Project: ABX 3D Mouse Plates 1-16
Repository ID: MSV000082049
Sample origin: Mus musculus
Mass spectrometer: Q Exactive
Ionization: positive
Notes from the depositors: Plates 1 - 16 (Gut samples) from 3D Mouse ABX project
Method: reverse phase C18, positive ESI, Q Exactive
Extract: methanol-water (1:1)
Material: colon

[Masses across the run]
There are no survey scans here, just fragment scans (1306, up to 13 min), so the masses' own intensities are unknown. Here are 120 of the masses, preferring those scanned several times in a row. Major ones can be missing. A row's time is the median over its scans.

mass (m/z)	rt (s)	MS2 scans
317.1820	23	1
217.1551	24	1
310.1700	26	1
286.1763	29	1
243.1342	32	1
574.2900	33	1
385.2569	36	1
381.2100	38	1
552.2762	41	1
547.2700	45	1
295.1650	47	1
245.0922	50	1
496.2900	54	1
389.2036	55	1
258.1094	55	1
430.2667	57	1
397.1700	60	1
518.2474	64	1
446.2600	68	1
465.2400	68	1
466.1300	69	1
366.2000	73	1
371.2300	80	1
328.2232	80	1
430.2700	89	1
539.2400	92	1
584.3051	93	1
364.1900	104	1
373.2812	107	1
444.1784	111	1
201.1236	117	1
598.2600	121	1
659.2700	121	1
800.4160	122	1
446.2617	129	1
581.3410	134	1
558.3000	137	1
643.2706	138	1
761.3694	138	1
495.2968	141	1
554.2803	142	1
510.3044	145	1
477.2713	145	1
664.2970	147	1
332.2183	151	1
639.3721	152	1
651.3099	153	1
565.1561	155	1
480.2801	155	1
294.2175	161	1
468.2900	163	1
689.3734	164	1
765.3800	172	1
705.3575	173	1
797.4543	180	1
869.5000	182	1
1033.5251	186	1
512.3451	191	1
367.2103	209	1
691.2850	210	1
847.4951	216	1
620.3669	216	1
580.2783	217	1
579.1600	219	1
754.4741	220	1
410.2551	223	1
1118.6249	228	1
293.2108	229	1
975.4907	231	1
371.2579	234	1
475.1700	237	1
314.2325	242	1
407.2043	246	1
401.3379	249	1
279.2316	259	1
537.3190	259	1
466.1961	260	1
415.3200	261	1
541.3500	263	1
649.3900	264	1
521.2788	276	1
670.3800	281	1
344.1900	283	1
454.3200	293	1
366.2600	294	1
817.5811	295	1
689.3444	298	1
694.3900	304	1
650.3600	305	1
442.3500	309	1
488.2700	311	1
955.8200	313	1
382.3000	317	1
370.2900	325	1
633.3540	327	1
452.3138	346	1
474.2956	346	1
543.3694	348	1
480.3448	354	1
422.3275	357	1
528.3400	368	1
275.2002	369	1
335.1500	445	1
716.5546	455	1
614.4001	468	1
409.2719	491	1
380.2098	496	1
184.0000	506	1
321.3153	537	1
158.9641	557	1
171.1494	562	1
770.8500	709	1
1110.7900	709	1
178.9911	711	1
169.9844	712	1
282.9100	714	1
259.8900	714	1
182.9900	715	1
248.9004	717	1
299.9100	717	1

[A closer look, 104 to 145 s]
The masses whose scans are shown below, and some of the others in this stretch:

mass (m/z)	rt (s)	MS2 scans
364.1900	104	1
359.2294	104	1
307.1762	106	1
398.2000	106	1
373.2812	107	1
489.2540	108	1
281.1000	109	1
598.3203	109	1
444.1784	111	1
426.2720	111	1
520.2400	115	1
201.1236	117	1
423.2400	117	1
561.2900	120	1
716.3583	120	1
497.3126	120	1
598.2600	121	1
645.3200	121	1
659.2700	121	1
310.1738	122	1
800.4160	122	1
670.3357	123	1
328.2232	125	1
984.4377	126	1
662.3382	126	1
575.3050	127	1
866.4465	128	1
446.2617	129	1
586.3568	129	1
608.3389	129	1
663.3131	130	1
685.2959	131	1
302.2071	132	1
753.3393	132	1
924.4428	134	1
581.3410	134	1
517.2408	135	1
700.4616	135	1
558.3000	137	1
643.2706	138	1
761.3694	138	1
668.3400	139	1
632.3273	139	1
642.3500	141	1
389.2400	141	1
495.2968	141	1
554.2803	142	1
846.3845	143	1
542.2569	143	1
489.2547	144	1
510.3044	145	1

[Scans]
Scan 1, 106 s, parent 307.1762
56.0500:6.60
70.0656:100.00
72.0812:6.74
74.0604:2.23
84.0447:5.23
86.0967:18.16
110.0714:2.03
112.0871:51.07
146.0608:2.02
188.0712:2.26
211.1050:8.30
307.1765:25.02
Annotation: Likely Feruloyl agmatine, COc1cc(C=CC(=O)NCCCCNC(=N)N)ccc1O or a close isomer (C15H22N4O3, [M+H]+). This scan alone may not settle the call. Confidence 0.71.
Ranked candidates for C15H22N4O3 [M+H]+:
- Feruloyl agmatine, COc1cc(C=CC(=O)NCCCCNC(=N)N)ccc1O 0.30
- none of these 0.70
Assigned peaks:
- 56.0500 C3H6N+
- 70.0656 C4H8N+
- 72.0812 C4H10N+
- 84.0447 C4H6NO+
- 86.0967 C5H12N+
- 112.0871 C5H10N3+
- 307.1765 precursor

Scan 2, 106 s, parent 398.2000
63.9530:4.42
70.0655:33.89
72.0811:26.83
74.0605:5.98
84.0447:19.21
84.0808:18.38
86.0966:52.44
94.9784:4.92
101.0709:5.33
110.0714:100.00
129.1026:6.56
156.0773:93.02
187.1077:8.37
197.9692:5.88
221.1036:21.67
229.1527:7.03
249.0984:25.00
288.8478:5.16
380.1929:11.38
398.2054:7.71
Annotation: Low-mass fragments fit 110.0714 C5H8N3+, 101.0709 C4H9N2O+, 86.0966 C5H12N+, 84.0808 C5H10N+, 84.0447 C4H6NO+, 74.0605 C3H8NO+, 72.0811 C4H10N+, 70.0655 C4H8N+. Formula: undetermined. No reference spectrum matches.

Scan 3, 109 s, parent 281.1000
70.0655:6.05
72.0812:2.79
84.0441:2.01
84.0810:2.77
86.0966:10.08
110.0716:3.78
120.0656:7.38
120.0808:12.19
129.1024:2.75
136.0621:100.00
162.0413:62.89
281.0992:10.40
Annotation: [M+H]+ of C10H12N6O4; best candidate, uncertain: 3-hydroxy-2-(7H-purin-6-ylcarbamoylamino)butanoic acid, CC(O)C(NC(=O)Nc1ncnc2nc[nH]c12)C(=O)O. Confidence 0.65.
Ranked candidates for C10H12N6O4 [M+H]+:
- 3-hydroxy-2-(7H-purin-6-ylcarbamoylamino)butanoic acid, CC(O)C(NC(=O)Nc1ncnc2nc[nH]c12)C(=O)O 0.65
- none of these 0.35
Assigned peaks:
- 70.0655 C4H8N+
- 136.0621 C5H6N5+
- 162.0413 C6H4N5O+
- 281.0992 precursor

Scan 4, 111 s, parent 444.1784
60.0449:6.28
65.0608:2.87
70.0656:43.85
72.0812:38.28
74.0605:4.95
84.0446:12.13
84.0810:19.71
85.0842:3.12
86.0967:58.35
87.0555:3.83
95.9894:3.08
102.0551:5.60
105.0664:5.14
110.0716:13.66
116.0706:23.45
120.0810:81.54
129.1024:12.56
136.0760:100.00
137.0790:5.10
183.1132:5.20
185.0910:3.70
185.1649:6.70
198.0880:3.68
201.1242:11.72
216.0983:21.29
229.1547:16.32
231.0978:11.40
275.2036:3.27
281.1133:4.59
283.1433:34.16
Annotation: Likely Tyr-Phe-Asp, NC(Cc1ccc(O)cc1)C(=O)NC(Cc1ccccc1)C(=O)NC(CC(=O)O)C(=O)O or a close isomer (C22H25N3O7, [M+H]+). Confidence 0.71.
Assigned peaks:
- 60.0449 C2H6NO+
- 70.0656 C4H8N+
- 72.0812 C4H10N+
- 74.0605 C3H8NO+
- 84.0446 C4H6NO+
- 84.0810 C5H10N+
- 86.0967 C5H12N+
- 102.0551 C4H8NO2+
- 105.0664 C3H9N2O2+
- 110.0716 C5H8N3+
- 116.0706 C5H10NO2+
- 136.0760 C8H10NO+
- 183.1132 C9H15N2O2+
- 201.1242 C9H17N2O3+
- 216.0983 C8H14N3O4+
- 231.0978 C9H15N2O5+
- 281.1133 C13H17N2O5+
- 283.1433 C17H19N2O2+

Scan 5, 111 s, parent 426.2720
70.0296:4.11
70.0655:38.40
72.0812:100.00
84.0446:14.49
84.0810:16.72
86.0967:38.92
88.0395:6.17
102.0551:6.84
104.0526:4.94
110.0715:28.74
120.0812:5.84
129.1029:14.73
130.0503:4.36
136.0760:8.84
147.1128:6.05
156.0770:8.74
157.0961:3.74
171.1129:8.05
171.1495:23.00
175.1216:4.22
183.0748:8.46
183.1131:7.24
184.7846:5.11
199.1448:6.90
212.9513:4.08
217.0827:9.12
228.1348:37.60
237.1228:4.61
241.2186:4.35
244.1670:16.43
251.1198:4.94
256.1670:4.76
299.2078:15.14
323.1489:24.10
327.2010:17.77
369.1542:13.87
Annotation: Ion formula probably C20H36N5O5+. Another ion of the same compound would help confirm this. Confidence 0.69.
Assigned peaks:
- 70.0296 C3H4NO+
- 70.0655 C4H8N+
- 72.0812 C4H10N+
- 84.0446 C4H6NO+
- 84.0810 C5H10N+
- 86.0967 C5H12N+
- 88.0395 C3H6NO2+
- 102.0551 C4H8NO2+
- 110.0715 C5H8N3+
- 130.0503 C5H8NO3+
- 136.0760 C8H10NO+
- 147.1128 C6H15N2O2+
- 156.0770 C6H10N3O2+
- 171.1129 C8H15N2O2+
- 171.1495 C9H19N2O+
- 183.1131 C9H15N2O2+
- 199.1448 C10H19N2O2+
- 217.0827 C8H13N2O5+
- 228.1348 C10H18N3O3+
- 244.1670 C11H22N3O3+
- 256.1670 C12H22N3O3+
- 299.2078 C14H27N4O3+
- 323.1489 C15H21N3O5+•

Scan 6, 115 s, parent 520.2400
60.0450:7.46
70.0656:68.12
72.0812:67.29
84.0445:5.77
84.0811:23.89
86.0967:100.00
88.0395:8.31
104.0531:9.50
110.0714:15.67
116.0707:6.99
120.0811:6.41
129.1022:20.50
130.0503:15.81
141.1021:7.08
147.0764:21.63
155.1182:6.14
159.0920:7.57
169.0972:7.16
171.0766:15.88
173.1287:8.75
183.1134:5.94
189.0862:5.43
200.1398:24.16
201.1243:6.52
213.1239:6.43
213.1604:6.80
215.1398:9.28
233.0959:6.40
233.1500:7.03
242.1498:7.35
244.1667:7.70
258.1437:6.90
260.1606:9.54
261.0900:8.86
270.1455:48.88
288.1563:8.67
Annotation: C24H34N5O8+; most likely C24H33N5O8 as [M+H]+. No structure assigned. This scan alone may not settle the call. Confidence 0.83.
Assigned peaks:
- 60.0450 C2H6NO+
- 70.0656 C4H8N+
- 72.0812 C4H10N+
- 84.0445 C4H6NO+
- 84.0811 C5H10N+
- 86.0967 C5H12N+
- 88.0395 C3H6NO2+
- 110.0714 C5H8N3+
- 116.0707 C5H10NO2+
- 130.0503 C5H8NO3+
- 141.1021 C7H13N2O+
- 147.0764 C5H11N2O3+
- 155.1182 C8H15N2O+
- 159.0920 C10H11N2+
- 169.0972 C8H13N2O2+
- 171.0766 C7H11N2O3+
- 173.1287 C8H17N2O2+
- 183.1134 C9H15N2O2+
- 200.1398 C9H18N3O2+
- 201.1243 C9H17N2O3+
- 213.1239 C10H17N2O3+
- 213.1604 C11H21N2O2+
- 215.1398 C10H19N2O3+
- 233.0959 C17H13O+
- 233.1500 C10H21N2O4+
- 242.1498 C11H20N3O3+
- 244.1667 C11H22N3O3+
- 260.1606 C11H22N3O4+
- 270.1455 C12H20N3O4+
- 288.1563 C12H22N3O5+

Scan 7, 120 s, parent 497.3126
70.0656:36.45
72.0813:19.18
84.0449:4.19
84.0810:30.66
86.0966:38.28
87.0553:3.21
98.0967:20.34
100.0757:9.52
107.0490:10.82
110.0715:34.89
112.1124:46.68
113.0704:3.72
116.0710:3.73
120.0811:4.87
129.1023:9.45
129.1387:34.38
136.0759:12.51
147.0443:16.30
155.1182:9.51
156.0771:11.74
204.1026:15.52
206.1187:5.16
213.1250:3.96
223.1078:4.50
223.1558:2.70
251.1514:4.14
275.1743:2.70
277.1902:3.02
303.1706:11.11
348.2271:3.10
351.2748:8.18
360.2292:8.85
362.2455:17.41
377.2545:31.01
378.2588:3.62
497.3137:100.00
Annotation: C28H41N4O4+; most likely C28H40N4O4 as [M+H]+. No structure assigned. This scan alone may not settle the call. Confidence 0.85.
Ranked candidates for C28H40N4O4 [M+H]+:
- O=C1CC(c2ccc(O)cc2)NCCCNCCCCN(C(=O)CCc2ccc(O)cc2)CCCN1 (in silico) 0.16
- none of these 0.84
Assigned peaks:
- 70.0656 C4H8N+
- 72.0813 C4H10N+
- 84.0449 C4H6NO+
- 84.0810 C5H10N+
- 86.0966 C5H12N+
- 87.0553 C3H7N2O+
- 98.0967 C6H12N+
- 100.0757 C5H10NO+
- 107.0490 C7H7O+
- 110.0715 C5H8N3+
- 112.1124 C7H14N+
- 113.0704 C5H9N2O+
- 116.0710 C5H10NO2+
- 129.1387 C7H17N2+
- 136.0759 C8H10NO+
- 147.0443 C9H7O2+
- 155.1182 C8H15N2O+
- 156.0771 C6H10N3O2+
- 204.1026 C12H14NO2+
- 206.1187 C12H16NO2+
- 223.1078 C11H15N2O3+
- 223.1558 C11H19N4O+
- 251.1514 C12H19N4O2+
- 303.1706 C17H23N2O3+
- 348.2271 C19H30N3O3+
- 351.2748 C19H35N4O2+
- 360.2292 C20H30N3O3+
- 362.2455 C20H32N3O3+
- 377.2545 C20H33N4O3+
- 497.3137 precursor

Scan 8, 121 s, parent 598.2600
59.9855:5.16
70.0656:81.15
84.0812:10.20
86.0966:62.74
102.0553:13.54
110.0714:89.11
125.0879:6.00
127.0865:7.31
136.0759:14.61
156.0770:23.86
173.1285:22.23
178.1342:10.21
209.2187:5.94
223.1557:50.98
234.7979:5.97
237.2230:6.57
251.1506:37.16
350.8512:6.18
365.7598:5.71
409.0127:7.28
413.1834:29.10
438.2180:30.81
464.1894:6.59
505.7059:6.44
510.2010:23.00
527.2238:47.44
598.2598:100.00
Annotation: Low-mass fragments fit 156.0770 C6H10N3O2+, 136.0759 C8H10NO+, 110.0714 C5H8N3+, 102.0553 C4H8NO2+, 86.0966 C5H12N+, 84.0812 C5H10N+, 70.0656 C4H8N+. Formula: undetermined. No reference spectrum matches.

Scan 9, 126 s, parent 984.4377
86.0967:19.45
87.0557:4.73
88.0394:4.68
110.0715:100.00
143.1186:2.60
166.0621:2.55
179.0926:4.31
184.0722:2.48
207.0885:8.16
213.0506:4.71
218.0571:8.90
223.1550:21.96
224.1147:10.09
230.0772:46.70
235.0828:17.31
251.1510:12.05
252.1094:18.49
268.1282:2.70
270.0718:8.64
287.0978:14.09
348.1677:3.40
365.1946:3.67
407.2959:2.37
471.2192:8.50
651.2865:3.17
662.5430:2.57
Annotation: Low-mass fragments fit 110.0715 C5H8N3+, 86.0967 C5H12N+. Formula: undetermined. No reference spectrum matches.

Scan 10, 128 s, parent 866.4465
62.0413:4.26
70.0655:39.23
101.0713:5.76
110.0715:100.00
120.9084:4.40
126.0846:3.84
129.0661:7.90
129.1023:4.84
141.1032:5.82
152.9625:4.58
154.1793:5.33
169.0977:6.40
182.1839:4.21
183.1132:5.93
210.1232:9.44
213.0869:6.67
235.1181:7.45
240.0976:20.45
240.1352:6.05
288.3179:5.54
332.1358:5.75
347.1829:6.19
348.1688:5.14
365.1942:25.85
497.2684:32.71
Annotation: Low-mass fragments fit 169.0977 C8H13N2O2+, 141.1032 C7H13N2O+, 129.0661 C5H9N2O2+, 110.0715 C5H8N3+, 101.0713 C4H9N2O+, 70.0655 C4H8N+. Formula: undetermined. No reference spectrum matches.

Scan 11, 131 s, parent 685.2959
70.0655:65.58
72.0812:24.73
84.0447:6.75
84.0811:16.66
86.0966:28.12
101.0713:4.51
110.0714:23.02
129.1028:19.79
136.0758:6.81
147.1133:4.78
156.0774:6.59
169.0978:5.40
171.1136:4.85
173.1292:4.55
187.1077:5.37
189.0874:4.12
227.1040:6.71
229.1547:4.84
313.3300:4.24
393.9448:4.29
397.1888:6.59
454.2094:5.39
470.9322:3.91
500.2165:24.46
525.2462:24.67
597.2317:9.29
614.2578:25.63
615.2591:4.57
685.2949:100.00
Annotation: Low-mass fragments fit 147.1133 C6H15N2O2+, 110.0714 C5H8N3+, 101.0713 C4H9N2O+, 86.0966 C5H12N+, 84.0811 C5H10N+, 84.0447 C4H6NO+, 72.0812 C4H10N+, 70.0655 C4H8N+. Formula: undetermined. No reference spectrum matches.

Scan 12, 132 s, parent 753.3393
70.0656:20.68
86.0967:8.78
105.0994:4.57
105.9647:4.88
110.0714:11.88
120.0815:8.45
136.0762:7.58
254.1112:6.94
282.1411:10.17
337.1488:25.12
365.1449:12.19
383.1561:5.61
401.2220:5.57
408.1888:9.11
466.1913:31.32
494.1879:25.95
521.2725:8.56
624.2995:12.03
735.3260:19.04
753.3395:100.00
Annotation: C30H50N8NaO13+; most likely C30H50N8O13 as [M+Na]+. No structure assigned. Another ion of the same compound would help confirm this. Confidence 0.79.
Assigned peaks:
- 70.0656 C4H8N+
- 86.0967 C5H12N+
- 110.0714 C5H8N3+
- 136.0762 C8H10NO+
- 282.1411 C8H20N5O6+
- 753.3395 precursor

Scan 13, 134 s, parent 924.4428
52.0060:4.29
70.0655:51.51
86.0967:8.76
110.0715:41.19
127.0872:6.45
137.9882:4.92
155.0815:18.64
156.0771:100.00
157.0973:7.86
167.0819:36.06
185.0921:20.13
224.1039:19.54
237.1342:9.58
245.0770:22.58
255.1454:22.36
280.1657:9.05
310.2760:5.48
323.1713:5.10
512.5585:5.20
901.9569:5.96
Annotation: Low-mass fragments fit 167.0819 C8H11N2O2+, 156.0771 C6H10N3O2+, 127.0872 C6H11N2O+, 110.0715 C5H8N3+, 86.0967 C5H12N+, 70.0655 C4H8N+. Formula: undetermined. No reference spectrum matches.

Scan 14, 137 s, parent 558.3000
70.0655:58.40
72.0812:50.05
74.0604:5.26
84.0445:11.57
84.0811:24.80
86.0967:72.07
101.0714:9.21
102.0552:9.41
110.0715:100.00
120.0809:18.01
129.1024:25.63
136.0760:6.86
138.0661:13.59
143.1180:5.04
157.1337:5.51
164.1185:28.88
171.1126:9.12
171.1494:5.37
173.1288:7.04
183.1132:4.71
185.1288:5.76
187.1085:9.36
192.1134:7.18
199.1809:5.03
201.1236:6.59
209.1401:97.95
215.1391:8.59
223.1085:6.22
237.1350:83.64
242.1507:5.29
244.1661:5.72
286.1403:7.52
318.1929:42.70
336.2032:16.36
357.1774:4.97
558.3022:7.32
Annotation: Low-mass fragments fit 164.1185 C9H14N3+, 138.0661 C6H8N3O+, 136.0760 C8H10NO+, 110.0715 C5H8N3+, 102.0552 C4H8NO2+, 101.0714 C4H9N2O+, 86.0967 C5H12N+, 84.0811 C5H10N+, 84.0445 C4H6NO+, 74.0604 C3H8NO+, 72.0812 C4H10N+, 70.0655 C4H8N+. Formula: undetermined. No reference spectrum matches.

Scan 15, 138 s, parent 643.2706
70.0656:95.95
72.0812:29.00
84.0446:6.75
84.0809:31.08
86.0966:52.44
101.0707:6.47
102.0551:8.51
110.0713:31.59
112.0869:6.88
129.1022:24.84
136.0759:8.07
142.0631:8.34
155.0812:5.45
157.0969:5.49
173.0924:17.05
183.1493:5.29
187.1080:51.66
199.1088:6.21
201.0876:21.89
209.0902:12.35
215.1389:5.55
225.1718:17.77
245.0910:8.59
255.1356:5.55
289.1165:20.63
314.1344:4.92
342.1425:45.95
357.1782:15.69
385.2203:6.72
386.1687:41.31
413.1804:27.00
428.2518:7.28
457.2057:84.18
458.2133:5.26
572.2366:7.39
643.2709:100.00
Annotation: C28H40N6NaO10+; most likely C28H40N6O10 as [M+Na]+. No structure assigned. Another ion of the same compound would help confirm this. Confidence 0.90.
Assigned peaks:
- 70.0656 C4H8N+
- 72.0812 C4H10N+
- 84.0446 C4H6NO+
- 84.0809 C5H10N+
- 86.0966 C5H12N+
- 101.0707 C4H9N2O+
- 102.0551 C4H8NO2+
- 110.0713 C5H8N3+
- 112.0869 C5H10N3+
- 136.0759 C8H10NO+
- 142.0631 C8H9NNa+
- 155.0812 C7H11N2O2+
- 157.0969 C7H13N2O2+
- 173.0924 C7H13N2O3+
- 183.1493 C10H19N2O+
- 187.1080 C8H15N2O3+
- 201.0876 C8H13N2O4+
- 209.0902 C8H14N2NaO3+
- 215.1389 C10H19N2O3+
- 225.1718 C11H21N4O+
- 245.0910 C11H14N2NaO3+
- 643.2709 precursor

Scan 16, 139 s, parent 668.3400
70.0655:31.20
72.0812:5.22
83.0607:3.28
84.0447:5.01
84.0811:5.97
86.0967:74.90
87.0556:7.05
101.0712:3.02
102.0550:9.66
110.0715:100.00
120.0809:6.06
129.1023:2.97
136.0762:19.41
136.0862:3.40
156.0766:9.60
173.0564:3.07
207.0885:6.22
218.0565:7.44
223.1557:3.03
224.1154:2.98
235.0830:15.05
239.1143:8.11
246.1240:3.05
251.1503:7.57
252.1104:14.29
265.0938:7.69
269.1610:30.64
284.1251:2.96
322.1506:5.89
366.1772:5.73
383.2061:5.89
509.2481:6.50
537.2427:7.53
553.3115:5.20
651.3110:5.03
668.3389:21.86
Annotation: Low-mass fragments fit 156.0766 C6H10N3O2+, 136.0762 C8H10NO+, 110.0715 C5H8N3+, 102.0550 C4H8NO2+, 87.0556 C3H7N2O+, 86.0967 C5H12N+, 84.0811 C5H10N+, 84.0447 C4H6NO+, 72.0812 C4H10N+, 70.0655 C4H8N+. Formula: undetermined. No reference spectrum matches.

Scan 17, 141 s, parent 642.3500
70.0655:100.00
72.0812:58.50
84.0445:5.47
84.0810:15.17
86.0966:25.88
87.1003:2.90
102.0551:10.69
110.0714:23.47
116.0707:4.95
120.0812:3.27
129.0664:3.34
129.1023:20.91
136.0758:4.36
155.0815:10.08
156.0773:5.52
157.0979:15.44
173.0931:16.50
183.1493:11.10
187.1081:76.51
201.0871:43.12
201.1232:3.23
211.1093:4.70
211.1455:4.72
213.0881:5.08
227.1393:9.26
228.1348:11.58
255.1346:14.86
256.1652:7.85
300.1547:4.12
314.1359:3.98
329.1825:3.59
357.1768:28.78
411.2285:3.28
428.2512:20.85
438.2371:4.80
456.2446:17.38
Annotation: Ion formula probably C32H52NO12+. The call may need more than this one scan. Confidence 0.64.
Ranked candidates for C32H51NO12 [M+H]+:
- C[N+](C)(C)CC(CC(=O)[O-])OC(=O)CCCCCCCCCCCCc1cc(O)cc(OC2OC(C(=O)O)C(O)C(O)C2O)c1 (in silico) 0.11
- none of these 0.89
Assigned peaks:
- 70.0655 C4H8N+
- 72.0812 C4H10N+
- 84.0445 C4H6NO+
- 84.0810 C5H10N+
- 86.0966 C5H12N+
- 102.0551 C4H8NO2+
- 116.0707 C5H10NO2+
- 136.0758 C8H10NO+
- 357.1768 C14H29O10+
- 428.2512 C18H38NO10+
- 456.2446 C19H38NO11+

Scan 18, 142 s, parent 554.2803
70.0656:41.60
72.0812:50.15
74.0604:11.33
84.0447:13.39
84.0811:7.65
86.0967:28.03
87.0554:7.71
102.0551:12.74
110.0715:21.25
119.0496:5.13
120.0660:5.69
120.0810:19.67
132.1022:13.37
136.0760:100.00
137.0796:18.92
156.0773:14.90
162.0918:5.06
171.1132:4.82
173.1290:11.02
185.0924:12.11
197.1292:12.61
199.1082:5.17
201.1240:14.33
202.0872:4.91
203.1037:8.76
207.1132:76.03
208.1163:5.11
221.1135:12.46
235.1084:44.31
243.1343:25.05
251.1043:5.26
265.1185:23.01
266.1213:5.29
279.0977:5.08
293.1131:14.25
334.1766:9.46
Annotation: Ion formula probably C25H40N5O9+. Confidence 0.58.
Assigned peaks:
- 70.0656 C4H8N+
- 72.0812 C4H10N+
- 74.0604 C3H8NO+
- 84.0447 C4H6NO+
- 84.0811 C5H10N+
- 86.0967 C5H12N+
- 87.0554 C3H7N2O+
- 102.0551 C4H8NO2+
- 110.0715 C5H8N3+
- 119.0496 C8H7O+
- 132.1022 C6H14NO2+
- 136.0760 C8H10NO+
- 156.0773 C6H10N3O2+
- 162.0918 C10H12NO+
- 171.1132 C8H15N2O2+
- 173.1290 C8H17N2O2+
- 185.0924 C8H13N2O3+
- 197.1292 C10H17N2O2+
- 199.1082 C9H15N2O3+
- 201.1240 C9H17N2O3+
- 202.0872 C12H12NO2+
- 203.1037 C8H15N2O4+
- 207.1132 C11H15N2O2+
- 221.1135 C8H17N2O5+
- 235.1084 C12H15N2O3+
- 243.1343 C11H19N2O4+
- 251.1043 C12H15N2O4+
- 265.1185 C13H17N2O4+
- 279.0977 C13H15N2O5+
- 293.1131 C14H17N2O5+
- 334.1766 C17H24N3O4+

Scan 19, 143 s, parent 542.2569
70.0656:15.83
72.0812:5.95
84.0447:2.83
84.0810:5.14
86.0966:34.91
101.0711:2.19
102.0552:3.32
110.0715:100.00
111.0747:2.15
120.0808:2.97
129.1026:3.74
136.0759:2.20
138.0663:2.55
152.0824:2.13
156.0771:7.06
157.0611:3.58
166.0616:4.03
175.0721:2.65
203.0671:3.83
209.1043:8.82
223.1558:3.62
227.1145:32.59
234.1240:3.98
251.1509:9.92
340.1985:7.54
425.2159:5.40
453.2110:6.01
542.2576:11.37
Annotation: Low-mass fragments fit 156.0771 C6H10N3O2+, 110.0715 C5H8N3+, 86.0966 C5H12N+, 84.0810 C5H10N+, 72.0812 C4H10N+, 70.0656 C4H8N+. Candidate ion formulas, none certain: C21H40N3O13+, score 0.18. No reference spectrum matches.

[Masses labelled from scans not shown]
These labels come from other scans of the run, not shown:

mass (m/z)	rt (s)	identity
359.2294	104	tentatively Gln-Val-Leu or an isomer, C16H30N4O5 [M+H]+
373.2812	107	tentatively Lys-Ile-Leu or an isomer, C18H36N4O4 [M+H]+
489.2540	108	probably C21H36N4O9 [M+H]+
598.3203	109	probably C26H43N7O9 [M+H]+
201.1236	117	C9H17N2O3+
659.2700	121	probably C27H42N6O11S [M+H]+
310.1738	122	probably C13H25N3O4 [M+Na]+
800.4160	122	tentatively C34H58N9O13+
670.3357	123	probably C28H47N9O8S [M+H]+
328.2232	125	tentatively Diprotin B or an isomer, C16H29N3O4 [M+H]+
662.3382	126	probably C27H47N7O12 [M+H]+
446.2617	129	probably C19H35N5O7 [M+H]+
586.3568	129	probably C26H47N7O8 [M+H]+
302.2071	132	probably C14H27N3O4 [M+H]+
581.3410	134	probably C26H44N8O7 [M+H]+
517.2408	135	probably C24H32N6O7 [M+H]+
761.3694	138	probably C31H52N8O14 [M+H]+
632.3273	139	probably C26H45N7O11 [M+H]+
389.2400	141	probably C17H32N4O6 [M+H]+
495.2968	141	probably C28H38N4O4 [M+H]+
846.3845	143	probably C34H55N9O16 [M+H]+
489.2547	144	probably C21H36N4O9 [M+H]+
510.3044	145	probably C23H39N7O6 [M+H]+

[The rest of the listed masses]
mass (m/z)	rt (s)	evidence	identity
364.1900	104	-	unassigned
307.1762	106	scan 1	likely Feruloyl agmatine or an isomer, C15H22N4O3 [M+H]+
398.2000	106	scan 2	unassigned
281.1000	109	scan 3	tentatively 3-hydroxy-2-(7H-purin-6-ylcarbamoylamino)butanoic acid, C10H12N6O4 [M+H]+
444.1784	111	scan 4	likely Tyr-Phe-Asp or an isomer, C22H25N3O7 [M+H]+
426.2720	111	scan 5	tentatively C20H36N5O5+
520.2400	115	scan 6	probably C24H33N5O8 [M+H]+
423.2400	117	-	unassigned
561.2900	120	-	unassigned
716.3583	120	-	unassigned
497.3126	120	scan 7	probably C28H40N4O4 [M+H]+
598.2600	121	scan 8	unassigned
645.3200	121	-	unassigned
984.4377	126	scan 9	unassigned
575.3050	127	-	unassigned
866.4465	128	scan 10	unassigned
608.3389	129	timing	probably [M+Na]+ of the molecule that gives 586.3568 (C26H47N7O8)
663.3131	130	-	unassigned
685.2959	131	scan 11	unassigned
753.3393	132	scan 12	probably C30H50N8O13 [M+Na]+
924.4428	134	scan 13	unassigned
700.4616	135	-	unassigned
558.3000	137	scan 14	unassigned
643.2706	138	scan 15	probably C28H40N6O10 [M+Na]+
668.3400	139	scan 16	unassigned
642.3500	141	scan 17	tentatively C32H52NO12+
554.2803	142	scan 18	tentatively C25H40N5O9+
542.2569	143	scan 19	unassigned

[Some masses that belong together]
- At 129 s, 2 masses probably come from one molecule, C26H47N7O8: 586.3568 [M+H]+ and 608.3389 [M+Na]+.